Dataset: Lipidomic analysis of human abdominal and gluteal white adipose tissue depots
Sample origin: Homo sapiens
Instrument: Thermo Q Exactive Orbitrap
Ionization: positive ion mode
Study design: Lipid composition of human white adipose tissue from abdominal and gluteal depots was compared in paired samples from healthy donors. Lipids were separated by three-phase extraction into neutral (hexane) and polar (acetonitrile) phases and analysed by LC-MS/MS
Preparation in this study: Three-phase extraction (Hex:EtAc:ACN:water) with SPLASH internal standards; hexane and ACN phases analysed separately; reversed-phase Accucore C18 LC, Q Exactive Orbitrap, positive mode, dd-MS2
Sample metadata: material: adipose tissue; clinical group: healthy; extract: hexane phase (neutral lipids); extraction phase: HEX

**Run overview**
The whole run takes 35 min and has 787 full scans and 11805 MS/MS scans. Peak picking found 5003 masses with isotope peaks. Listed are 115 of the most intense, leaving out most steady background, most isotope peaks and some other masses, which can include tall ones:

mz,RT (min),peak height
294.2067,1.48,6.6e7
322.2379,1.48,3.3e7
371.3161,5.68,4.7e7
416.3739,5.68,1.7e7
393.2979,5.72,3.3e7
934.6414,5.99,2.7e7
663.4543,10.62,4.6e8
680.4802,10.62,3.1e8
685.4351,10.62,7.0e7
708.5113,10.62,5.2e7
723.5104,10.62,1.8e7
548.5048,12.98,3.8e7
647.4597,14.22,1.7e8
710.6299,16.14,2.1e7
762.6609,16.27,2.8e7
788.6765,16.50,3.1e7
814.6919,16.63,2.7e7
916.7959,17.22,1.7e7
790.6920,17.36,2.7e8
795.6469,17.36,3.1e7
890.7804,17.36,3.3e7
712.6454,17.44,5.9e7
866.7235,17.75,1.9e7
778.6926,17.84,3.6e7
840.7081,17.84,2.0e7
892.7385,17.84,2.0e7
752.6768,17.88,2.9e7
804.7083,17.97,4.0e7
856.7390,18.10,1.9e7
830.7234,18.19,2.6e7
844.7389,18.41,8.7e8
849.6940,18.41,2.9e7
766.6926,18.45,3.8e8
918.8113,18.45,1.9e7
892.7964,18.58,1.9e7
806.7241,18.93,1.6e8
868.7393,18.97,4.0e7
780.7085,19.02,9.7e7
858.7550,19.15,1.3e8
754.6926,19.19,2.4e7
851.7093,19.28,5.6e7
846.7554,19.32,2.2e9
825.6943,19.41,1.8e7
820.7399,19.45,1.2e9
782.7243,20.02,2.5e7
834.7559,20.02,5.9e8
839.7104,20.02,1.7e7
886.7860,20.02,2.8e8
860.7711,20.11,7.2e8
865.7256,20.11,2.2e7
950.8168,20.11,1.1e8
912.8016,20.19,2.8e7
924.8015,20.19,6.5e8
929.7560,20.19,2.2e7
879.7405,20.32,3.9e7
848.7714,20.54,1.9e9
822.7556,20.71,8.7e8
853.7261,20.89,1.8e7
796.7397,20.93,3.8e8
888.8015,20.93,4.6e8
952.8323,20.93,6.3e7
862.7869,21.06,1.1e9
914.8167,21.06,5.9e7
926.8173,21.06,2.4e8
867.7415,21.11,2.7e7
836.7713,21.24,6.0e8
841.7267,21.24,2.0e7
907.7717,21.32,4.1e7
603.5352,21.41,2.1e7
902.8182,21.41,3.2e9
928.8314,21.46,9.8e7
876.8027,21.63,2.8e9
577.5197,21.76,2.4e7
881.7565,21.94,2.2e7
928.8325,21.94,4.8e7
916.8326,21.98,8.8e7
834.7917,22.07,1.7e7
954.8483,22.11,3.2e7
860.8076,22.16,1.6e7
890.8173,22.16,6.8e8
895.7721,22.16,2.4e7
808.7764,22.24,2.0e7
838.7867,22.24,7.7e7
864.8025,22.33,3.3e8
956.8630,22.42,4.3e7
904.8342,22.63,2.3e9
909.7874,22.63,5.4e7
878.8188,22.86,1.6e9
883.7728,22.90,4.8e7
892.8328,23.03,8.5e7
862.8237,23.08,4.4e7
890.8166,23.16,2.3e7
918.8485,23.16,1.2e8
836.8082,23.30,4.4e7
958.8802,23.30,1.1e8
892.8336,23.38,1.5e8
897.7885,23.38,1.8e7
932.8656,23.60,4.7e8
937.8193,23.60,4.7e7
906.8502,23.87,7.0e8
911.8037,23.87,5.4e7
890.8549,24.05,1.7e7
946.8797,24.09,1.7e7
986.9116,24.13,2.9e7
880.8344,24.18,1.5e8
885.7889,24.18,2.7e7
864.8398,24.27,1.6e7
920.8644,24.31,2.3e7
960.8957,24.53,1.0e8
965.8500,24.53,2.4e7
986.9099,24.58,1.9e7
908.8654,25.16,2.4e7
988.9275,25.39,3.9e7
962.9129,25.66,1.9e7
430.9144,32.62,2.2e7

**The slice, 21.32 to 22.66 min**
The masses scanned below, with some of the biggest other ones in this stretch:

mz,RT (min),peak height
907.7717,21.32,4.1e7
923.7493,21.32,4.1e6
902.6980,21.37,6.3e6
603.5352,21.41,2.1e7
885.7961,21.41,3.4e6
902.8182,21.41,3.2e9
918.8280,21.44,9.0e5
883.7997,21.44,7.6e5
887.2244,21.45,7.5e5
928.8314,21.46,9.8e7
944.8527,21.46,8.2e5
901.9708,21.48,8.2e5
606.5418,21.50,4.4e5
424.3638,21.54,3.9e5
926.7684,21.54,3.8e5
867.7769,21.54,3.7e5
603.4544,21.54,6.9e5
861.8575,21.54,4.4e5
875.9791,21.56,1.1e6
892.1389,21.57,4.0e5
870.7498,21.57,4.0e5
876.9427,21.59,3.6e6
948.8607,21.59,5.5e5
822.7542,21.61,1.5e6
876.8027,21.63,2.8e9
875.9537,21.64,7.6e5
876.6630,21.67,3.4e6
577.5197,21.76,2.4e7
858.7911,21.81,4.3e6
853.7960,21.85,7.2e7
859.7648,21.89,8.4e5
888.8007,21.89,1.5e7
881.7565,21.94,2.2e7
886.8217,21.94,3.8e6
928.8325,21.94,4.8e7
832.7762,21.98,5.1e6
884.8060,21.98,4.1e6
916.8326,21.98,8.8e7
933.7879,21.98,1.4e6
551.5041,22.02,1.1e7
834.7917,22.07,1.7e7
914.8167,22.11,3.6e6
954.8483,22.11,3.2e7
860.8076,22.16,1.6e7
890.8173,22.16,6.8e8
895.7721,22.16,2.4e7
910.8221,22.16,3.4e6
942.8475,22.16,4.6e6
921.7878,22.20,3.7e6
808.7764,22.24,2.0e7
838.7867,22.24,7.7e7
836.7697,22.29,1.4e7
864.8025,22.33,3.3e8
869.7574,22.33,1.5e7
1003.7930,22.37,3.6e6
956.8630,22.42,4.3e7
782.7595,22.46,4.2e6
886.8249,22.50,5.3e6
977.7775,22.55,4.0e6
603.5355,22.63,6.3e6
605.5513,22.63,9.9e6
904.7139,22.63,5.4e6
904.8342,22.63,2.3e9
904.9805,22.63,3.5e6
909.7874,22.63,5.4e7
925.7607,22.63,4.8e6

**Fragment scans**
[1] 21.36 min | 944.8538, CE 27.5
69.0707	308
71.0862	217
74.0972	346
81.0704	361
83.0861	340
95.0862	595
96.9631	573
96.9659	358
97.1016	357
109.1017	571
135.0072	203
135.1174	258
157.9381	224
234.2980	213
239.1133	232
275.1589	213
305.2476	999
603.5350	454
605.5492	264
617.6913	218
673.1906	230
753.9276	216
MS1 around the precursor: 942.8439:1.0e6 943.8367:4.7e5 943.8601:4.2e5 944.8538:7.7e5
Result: Tentative composition C60H112NO6+. What was isolated is the M+2 isotope of that ion.

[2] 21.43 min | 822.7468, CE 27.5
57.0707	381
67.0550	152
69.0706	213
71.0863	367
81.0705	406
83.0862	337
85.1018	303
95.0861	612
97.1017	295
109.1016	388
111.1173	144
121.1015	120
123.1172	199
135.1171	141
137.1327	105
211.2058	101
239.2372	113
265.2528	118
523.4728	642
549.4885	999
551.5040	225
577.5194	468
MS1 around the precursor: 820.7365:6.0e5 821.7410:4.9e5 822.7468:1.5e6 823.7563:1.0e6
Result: Tentative composition C51H98NO6+.

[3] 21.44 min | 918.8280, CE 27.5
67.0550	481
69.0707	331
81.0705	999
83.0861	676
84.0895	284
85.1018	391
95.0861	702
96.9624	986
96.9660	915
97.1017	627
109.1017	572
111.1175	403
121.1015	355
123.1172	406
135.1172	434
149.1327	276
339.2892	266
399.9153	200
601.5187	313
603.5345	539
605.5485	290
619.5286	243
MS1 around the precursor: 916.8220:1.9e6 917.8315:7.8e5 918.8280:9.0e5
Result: Tentative composition C58H110NO6+.

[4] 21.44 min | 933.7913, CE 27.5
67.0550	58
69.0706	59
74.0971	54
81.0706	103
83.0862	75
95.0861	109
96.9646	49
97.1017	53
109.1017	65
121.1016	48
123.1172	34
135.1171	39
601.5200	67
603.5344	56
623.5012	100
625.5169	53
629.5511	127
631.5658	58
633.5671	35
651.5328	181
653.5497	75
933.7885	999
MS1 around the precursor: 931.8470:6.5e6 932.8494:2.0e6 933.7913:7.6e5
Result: Tentative composition C59H106NaO6+.
Peak formulas, by exact mass: 933.7885 C59H106NaO6+ (precursor) | 653.5497 C41H74NaO4+ | 651.5328 C41H72NaO4+ | 631.5658 C39H76NaO4+ | 625.5169 C39H70NaO4+ | 623.5012 C39H68NaO4+ | 603.5344 C37H72NaO4+ | 109.1017 C8H13+ | 97.1017 C7H13+ | 95.0861 C7H11+ | 83.0862 C6H11+ | 81.0706 C6H9+ | 69.0706 C5H9+ | 67.0550 C5H7+

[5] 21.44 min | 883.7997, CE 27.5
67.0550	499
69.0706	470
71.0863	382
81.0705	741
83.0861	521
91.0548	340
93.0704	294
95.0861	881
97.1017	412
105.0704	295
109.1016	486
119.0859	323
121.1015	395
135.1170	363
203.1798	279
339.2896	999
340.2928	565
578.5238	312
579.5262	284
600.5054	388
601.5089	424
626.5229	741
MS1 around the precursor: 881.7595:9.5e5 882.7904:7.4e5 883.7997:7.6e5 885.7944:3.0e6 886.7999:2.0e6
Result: Small ions: 119.0859 C9H11+, 109.1016 C8H13+, 105.0704 C8H9+, 97.1017 C7H13+, 95.0861 C7H11+, 93.0704 C7H9+, 91.0548 C7H7+, 83.0861 C6H11+, 81.0705 C6H9+, 71.0863 C5H11+, 69.0706 C5H9+, 67.0550 C5H7+.

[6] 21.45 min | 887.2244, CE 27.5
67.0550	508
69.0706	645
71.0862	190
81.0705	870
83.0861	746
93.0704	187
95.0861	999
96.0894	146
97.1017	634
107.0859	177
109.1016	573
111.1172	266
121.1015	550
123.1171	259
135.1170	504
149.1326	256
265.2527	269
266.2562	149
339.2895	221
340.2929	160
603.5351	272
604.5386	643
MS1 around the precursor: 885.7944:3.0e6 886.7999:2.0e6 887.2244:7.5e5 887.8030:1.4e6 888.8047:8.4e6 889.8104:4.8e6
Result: Small ions: 111.1172 C8H15+, 109.1016 C8H13+, 107.0859 C8H11+, 97.1017 C7H13+, 95.0861 C7H11+, 93.0704 C7H9+, 83.0861 C6H11+, 81.0705 C6H9+, 71.0862 C5H11+, 69.0706 C5H9+, 67.0550 C5H7+. The spectrum may be mixed.

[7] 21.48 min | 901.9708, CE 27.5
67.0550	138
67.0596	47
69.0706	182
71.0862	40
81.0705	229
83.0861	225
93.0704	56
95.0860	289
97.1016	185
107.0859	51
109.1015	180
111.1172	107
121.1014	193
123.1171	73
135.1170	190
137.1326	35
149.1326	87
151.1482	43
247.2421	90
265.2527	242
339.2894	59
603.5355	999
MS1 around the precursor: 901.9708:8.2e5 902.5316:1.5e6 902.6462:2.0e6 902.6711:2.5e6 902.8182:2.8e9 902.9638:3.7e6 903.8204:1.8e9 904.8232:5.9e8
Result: Small ions: 111.1172 C8H15+, 109.1015 C8H13+, 107.0859 C8H11+, 97.1016 C7H13+, 95.0860 C7H11+, 93.0704 C7H9+, 83.0861 C6H11+, 81.0705 C6H9+, 69.0706 C5H9+, 67.0550 C5H7+. The spectrum may be mixed.

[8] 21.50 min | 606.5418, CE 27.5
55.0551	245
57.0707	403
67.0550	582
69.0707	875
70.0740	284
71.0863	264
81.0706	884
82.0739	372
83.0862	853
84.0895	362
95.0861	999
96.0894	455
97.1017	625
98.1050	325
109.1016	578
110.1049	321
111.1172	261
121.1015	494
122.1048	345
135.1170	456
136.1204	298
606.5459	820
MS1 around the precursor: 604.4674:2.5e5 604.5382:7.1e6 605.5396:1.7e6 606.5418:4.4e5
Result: Small ions: 111.1172 C8H15+, 109.1016 C8H13+, 97.1017 C7H13+, 95.0861 C7H11+, 83.0862 C6H11+, 81.0706 C6H9+, 71.0863 C5H11+, 69.0707 C5H9+, 67.0550 C5H7+, 57.0707 C4H9+, 55.0551 C4H7+.

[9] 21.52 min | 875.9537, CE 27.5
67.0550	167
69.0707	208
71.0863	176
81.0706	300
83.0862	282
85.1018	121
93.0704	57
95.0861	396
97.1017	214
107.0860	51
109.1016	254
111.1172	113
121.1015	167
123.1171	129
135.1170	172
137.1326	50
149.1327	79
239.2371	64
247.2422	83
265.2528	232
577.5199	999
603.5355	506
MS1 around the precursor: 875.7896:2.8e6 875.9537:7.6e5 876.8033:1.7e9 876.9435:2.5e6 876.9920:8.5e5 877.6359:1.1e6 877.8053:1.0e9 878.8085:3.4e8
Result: Small ions: 137.1326 C10H17+, 111.1172 C8H15+, 109.1016 C8H13+, 107.0860 C8H11+, 97.1017 C7H13+, 95.0861 C7H11+, 93.0704 C7H9+, 85.1018 C6H13+, 83.0862 C6H11+, 81.0706 C6H9+, 71.0863 C5H11+, 69.0707 C5H9+, 67.0550 C5H7+. The spectrum may be mixed.

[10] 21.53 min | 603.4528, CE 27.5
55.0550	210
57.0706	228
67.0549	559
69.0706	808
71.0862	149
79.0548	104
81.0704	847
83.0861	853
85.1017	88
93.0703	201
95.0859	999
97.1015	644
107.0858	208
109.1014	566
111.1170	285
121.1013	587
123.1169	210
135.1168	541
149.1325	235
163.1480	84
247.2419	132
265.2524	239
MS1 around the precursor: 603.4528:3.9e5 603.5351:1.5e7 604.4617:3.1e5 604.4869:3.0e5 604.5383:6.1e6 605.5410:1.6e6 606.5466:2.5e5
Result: Small ions: 111.1170 C8H15+, 109.1014 C8H13+, 107.0858 C8H11+, 97.1015 C7H13+, 95.0859 C7H11+, 93.0703 C7H9+, 85.1017 C6H13+, 83.0861 C6H11+, 81.0704 C6H9+, 79.0548 C6H7+, 71.0862 C5H11+, 69.0706 C5H9+, 67.0549 C5H7+, 57.0706 C4H9+, 55.0550 C4H7+. The spectrum may be mixed.

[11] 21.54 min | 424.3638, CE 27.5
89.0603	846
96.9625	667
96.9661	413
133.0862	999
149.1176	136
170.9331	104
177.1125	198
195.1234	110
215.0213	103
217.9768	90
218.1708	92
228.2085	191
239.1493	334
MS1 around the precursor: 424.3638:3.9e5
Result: Tentatively Laureth-5, CCCCCCCCCCCCOCCOCCOCCOCCOCCO or a related isomer (C22H46O6, [M+NH4]+). Likely class: Organooxygen compounds.
Peak formulas, by exact mass: 239.1493 C10H23O6+ | 195.1234 C8H19O5+

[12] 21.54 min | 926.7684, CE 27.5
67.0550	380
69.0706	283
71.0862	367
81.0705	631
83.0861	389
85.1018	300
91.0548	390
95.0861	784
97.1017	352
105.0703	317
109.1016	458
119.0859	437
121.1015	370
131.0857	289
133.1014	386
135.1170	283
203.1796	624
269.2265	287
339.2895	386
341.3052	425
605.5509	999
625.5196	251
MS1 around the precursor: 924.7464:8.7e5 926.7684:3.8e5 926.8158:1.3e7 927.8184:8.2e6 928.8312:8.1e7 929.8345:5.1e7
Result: Small ions: 133.1014 C10H13+, 131.0857 C10H11+, 119.0859 C9H11+, 109.1016 C8H13+, 105.0703 C8H9+, 97.1017 C7H13+, 95.0861 C7H11+, 91.0548 C7H7+, 85.1018 C6H13+, 83.0861 C6H11+, 81.0705 C6H9+, 71.0862 C5H11+, 69.0706 C5H9+, 67.0550 C5H7+. The spectrum may be mixed.

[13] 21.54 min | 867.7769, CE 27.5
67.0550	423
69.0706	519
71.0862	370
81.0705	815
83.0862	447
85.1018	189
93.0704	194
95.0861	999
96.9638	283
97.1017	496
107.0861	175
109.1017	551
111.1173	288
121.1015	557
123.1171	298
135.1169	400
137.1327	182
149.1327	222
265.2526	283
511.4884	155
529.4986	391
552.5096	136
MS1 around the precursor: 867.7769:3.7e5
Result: Small ions: 137.1327 C10H17+, 111.1173 C8H15+, 109.1017 C8H13+, 107.0861 C8H11+, 97.1017 C7H13+, 95.0861 C7H11+, 93.0704 C7H9+, 85.1018 C6H13+, 83.0862 C6H11+, 81.0705 C6H9+, 71.0862 C5H11+, 69.0706 C5H9+, 67.0550 C5H7+.

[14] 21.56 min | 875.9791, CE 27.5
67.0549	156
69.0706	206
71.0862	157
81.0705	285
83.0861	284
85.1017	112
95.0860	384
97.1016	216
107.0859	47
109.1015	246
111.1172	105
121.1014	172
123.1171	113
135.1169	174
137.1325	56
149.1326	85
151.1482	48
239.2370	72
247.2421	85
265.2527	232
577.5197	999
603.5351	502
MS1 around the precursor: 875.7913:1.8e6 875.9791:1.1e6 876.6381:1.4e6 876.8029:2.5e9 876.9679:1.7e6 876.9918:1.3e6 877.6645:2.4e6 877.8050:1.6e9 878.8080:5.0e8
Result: Small ions: 137.1325 C10H17+, 111.1172 C8H15+, 109.1015 C8H13+, 97.1016 C7H13+, 95.0860 C7H11+, 85.1017 C6H13+, 83.0861 C6H11+, 81.0705 C6H9+, 71.0862 C5H11+, 69.0706 C5H9+, 67.0549 C5H7+. The spectrum may be mixed.

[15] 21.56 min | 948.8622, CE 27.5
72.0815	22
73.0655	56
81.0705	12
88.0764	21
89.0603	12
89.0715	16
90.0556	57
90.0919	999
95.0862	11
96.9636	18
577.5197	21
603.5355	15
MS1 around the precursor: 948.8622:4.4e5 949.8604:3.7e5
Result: Small ions: 90.0919 C4H12NO+, 90.0556 C3H8NO2+, 73.0655 C4H9O+.

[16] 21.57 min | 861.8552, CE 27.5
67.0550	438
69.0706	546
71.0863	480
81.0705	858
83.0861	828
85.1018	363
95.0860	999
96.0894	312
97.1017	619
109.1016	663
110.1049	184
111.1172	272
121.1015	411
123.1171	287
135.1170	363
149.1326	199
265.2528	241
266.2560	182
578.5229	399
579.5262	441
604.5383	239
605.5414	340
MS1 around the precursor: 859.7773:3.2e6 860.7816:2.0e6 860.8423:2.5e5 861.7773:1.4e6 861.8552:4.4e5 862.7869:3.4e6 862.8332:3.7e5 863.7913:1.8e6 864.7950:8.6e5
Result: Small ions: 111.1172 C8H15+, 109.1016 C8H13+, 97.1017 C7H13+, 95.0860 C7H11+, 85.1018 C6H13+, 83.0861 C6H11+, 81.0705 C6H9+, 71.0863 C5H11+, 69.0706 C5H9+, 67.0550 C5H7+. The spectrum may be mixed.

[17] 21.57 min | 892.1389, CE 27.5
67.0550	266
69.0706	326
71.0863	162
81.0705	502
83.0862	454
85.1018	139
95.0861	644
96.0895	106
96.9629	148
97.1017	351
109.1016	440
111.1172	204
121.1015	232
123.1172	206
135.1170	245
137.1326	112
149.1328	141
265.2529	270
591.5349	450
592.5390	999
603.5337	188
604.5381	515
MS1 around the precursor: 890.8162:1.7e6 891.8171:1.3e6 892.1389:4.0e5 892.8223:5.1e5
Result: Small ions: 137.1326 C10H17+, 111.1172 C8H15+, 109.1016 C8H13+, 97.1017 C7H13+, 95.0861 C7H11+, 85.1018 C6H13+, 83.0862 C6H11+, 81.0705 C6H9+, 71.0863 C5H11+, 69.0706 C5H9+, 67.0550 C5H7+. The spectrum may be mixed.

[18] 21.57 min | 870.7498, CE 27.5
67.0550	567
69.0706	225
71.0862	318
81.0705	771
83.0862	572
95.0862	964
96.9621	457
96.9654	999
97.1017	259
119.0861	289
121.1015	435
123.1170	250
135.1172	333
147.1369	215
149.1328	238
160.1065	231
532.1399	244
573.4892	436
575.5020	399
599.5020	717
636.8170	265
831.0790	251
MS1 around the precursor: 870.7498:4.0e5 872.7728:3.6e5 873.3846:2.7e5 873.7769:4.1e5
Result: Tentative composition C53H101NNaO6+. This ion alone may not settle the call.
Peak formulas, by exact mass: 599.5020 C37H68NaO4+ | 575.5020 C35H68NaO4+ | 119.0861 C9H11+ | 97.1017 C7H13+ | 95.0862 C7H11+ | 83.0862 C6H11+ | 81.0705 C6H9+ | 71.0862 C5H11+ | 69.0706 C5H9+ | 67.0550 C5H7+

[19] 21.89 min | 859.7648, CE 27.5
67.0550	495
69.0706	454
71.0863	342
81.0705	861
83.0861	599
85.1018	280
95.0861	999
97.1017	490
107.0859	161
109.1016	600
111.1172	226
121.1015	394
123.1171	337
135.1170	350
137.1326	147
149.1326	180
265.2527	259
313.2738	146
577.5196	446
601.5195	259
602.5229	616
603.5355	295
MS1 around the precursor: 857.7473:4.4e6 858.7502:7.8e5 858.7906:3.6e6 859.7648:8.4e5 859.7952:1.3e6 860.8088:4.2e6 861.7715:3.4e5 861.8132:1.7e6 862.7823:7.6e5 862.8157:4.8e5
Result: Small ions: 137.1326 C10H17+, 111.1172 C8H15+, 109.1016 C8H13+, 107.0859 C8H11+, 97.1017 C7H13+, 95.0861 C7H11+, 85.1018 C6H13+, 83.0861 C6H11+, 81.0705 C6H9+, 71.0863 C5H11+, 69.0706 C5H9+, 67.0550 C5H7+. The spectrum may be mixed.

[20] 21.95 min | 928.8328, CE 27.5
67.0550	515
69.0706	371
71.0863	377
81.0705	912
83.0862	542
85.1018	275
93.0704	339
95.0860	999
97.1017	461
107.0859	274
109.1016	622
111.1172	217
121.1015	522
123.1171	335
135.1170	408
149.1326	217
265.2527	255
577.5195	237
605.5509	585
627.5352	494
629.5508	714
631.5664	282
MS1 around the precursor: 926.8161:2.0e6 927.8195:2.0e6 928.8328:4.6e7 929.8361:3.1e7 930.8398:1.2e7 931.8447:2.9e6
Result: [M+NH4]+ of TG 56:4, C59H106O6 (rule-based lipid annotation).
Peak formulas, by exact mass: 631.5664 C41H75O4+ | 629.5508 C41H73O4+ | 627.5352 C41H71O4+ | 605.5509 C39H73O4+ | 577.5195 C37H69O4+ | 265.2527 C18H33O+ | 111.1172 C8H15+ | 109.1016 C8H13+ | 107.0859 C8H11+ | 97.1017 C7H13+ | 95.0860 C7H11+ | 93.0704 C7H9+ | 85.1018 C6H13+ | 83.0862 C6H11+ | 81.0705 C6H9+ | 71.0863 C5H11+ | 69.0706 C5H9+ | 67.0550 C5H7+

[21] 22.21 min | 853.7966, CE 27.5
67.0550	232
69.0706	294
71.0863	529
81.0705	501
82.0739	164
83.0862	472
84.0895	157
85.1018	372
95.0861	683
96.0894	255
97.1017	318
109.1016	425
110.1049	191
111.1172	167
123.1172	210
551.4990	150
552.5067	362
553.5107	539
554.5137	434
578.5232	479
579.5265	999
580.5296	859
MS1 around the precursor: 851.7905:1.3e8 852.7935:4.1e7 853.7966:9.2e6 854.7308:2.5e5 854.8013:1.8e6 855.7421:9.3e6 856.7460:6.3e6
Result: The ion is C52H105N2O6+. This ion alone may not settle the call.
Peak formulas, by exact mass: 111.1172 C8H15+ | 109.1016 C8H13+ | 97.1017 C7H13+ | 95.0861 C7H11+ | 85.1018 C6H13+ | 83.0862 C6H11+ | 81.0705 C6H9+ | 71.0863 C5H11+ | 69.0706 C5H9+ | 67.0550 C5H7+

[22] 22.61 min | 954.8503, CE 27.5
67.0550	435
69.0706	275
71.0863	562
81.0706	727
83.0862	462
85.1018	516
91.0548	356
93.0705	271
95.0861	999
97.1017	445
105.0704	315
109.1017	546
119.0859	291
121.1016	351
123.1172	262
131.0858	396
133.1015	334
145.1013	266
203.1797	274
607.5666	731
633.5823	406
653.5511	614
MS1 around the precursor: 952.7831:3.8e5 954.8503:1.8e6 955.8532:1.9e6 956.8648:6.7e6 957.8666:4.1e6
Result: Lipid: TG 58:5 (C61H108O6, [M+NH4]+).
Peak formulas, by exact mass: 653.5511 C43H73O4+ | 633.5823 C41H77O4+ | 607.5666 C39H75O4+ | 203.1797 C15H23+ | 145.1013 C11H13+ | 133.1015 C10H13+ | 131.0858 C10H11+ | 119.0859 C9H11+ | 109.1017 C8H13+ | 105.0704 C8H9+ | 97.1017 C7H13+ | 95.0861 C7H11+ | 93.0705 C7H9+ | 91.0548 C7H7+ | 85.1018 C6H13+ | 83.0862 C6H11+ | 81.0706 C6H9+ | 71.0863 C5H11+ | 69.0706 C5H9+ | 67.0550 C5H7+

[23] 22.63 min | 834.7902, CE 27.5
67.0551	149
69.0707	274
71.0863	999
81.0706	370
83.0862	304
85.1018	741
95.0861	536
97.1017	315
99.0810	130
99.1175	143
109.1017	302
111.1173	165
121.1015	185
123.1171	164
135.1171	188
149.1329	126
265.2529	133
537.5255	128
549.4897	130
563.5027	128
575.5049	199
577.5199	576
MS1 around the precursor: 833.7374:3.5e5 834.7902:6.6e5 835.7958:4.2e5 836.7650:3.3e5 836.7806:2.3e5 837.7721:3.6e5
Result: C53H104NO5+; most likely C53H100O5 as [M+NH4]+. No structure assigned. Likely class: Glycerolipids.
Peak formulas, by exact mass: 577.5199 C37H69O4+ | 549.4897 C35H65O4+ | 537.5255 C35H69O3+ | 265.2529 C18H33O+ | 111.1173 C8H15+ | 109.1017 C8H13+ | 99.1175 C7H15+ | 99.0810 C6H11O+ | 97.1017 C7H13+ | 95.0861 C7H11+ | 85.1018 C6H13+ | 83.0862 C6H11+ | 81.0706 C6H9+ | 71.0863 C5H11+ | 69.0707 C5H9+ | 67.0551 C5H7+

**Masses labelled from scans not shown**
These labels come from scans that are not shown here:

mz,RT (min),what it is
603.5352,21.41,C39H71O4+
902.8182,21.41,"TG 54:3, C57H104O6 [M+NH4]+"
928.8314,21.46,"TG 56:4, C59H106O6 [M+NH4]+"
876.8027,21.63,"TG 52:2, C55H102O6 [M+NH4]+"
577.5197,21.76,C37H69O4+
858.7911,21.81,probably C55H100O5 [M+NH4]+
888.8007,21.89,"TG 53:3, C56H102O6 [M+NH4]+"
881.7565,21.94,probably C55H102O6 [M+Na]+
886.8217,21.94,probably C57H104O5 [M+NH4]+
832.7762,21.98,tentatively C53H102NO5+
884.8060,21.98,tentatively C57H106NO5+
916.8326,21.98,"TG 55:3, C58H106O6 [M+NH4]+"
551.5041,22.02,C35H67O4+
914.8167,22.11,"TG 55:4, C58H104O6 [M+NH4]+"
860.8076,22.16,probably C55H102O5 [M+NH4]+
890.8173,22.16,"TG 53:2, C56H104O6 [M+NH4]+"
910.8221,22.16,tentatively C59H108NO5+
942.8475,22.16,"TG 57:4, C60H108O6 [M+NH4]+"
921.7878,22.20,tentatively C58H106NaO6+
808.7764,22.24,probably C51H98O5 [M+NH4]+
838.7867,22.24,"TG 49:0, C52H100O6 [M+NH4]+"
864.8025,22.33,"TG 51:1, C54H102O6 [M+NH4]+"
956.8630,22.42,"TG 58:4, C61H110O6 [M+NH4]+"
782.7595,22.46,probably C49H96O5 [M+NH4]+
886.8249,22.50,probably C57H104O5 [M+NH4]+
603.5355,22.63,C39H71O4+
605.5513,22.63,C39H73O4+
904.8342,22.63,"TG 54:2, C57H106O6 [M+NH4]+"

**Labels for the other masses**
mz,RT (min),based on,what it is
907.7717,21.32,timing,probably [M+Na]+ of the molecule that gives 902.8182 (TG 54:3)
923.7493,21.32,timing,probably [M+K]+ of the molecule that gives 902.8182 (TG 54:3)
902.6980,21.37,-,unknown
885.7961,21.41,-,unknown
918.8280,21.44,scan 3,perhaps an isotope peak of C58H110NO6+
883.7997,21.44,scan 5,unknown
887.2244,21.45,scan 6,unknown
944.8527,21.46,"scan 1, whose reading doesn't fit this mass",unknown
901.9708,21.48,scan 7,unknown
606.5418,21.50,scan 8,unknown
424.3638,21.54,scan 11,"tentatively Laureth-5 or an isomer, C22H46O6 [M+NH4]+, usually a lab contaminant"
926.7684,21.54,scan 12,unknown
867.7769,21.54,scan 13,unknown
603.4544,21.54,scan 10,unknown
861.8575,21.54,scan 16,unknown
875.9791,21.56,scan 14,unknown
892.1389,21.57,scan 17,unknown
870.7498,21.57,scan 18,tentatively C53H101NNaO6+
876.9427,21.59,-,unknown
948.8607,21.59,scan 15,unknown
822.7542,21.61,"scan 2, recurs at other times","perhaps an isotope peak of C51H98NO6+ (perhaps background, or a peak's tail)"
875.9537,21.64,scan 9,unknown
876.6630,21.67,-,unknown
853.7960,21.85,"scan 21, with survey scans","probably an isotope peak of 850.7873, and not the ion that its scan alone suggests"
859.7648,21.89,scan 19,unknown
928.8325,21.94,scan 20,"TG 56:4, C59H106O6 [M+NH4]+"
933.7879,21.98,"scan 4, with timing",probably [M+Na]+ of the molecule that gives 928.8325 (TG 56:4)
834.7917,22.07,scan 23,probably C53H100O5 [M+NH4]+
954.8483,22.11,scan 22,"TG 58:5, C61H108O6 [M+NH4]+"
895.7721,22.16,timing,probably [M+Na]+ of the molecule that gives 890.8173 (TG 53:2)
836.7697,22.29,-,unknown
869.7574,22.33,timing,probably [M+Na]+ of the molecule that gives 864.8025 (TG 51:1)
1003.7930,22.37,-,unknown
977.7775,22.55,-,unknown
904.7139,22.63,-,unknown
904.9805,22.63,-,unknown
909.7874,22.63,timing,probably [M+Na]+ of the molecule that gives 904.8342 (TG 54:2)
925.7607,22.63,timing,probably [M+K]+ of the molecule that gives 904.8342 (TG 54:2)

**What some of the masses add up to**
- At 21.41 min, 3 masses probably come from one molecule, TG 54:3 (C57H104O6): 902.8182 [M+NH4]+, 907.7717 [M+Na]+ and 923.7493 [M+K]+.
- At 21.94 min, 2 masses probably come from one molecule, TG 56:4 (C59H106O6): 928.8325 [M+NH4]+ and 933.7879 [M+Na]+.
- At 22.16 min, 2 masses probably come from one molecule, TG 53:2 (C56H104O6): 890.8173 [M+NH4]+ and 895.7721 [M+Na]+.
- At 22.33 min, 2 masses probably come from one molecule, TG 51:1 (C54H102O6): 864.8025 [M+NH4]+ and 869.7574 [M+Na]+.
- At 22.63 min, 3 masses probably come from one molecule, TG 54:2 (C57H106O6): 904.8342 [M+NH4]+, 909.7874 [M+Na]+ and 925.7607 [M+K]+.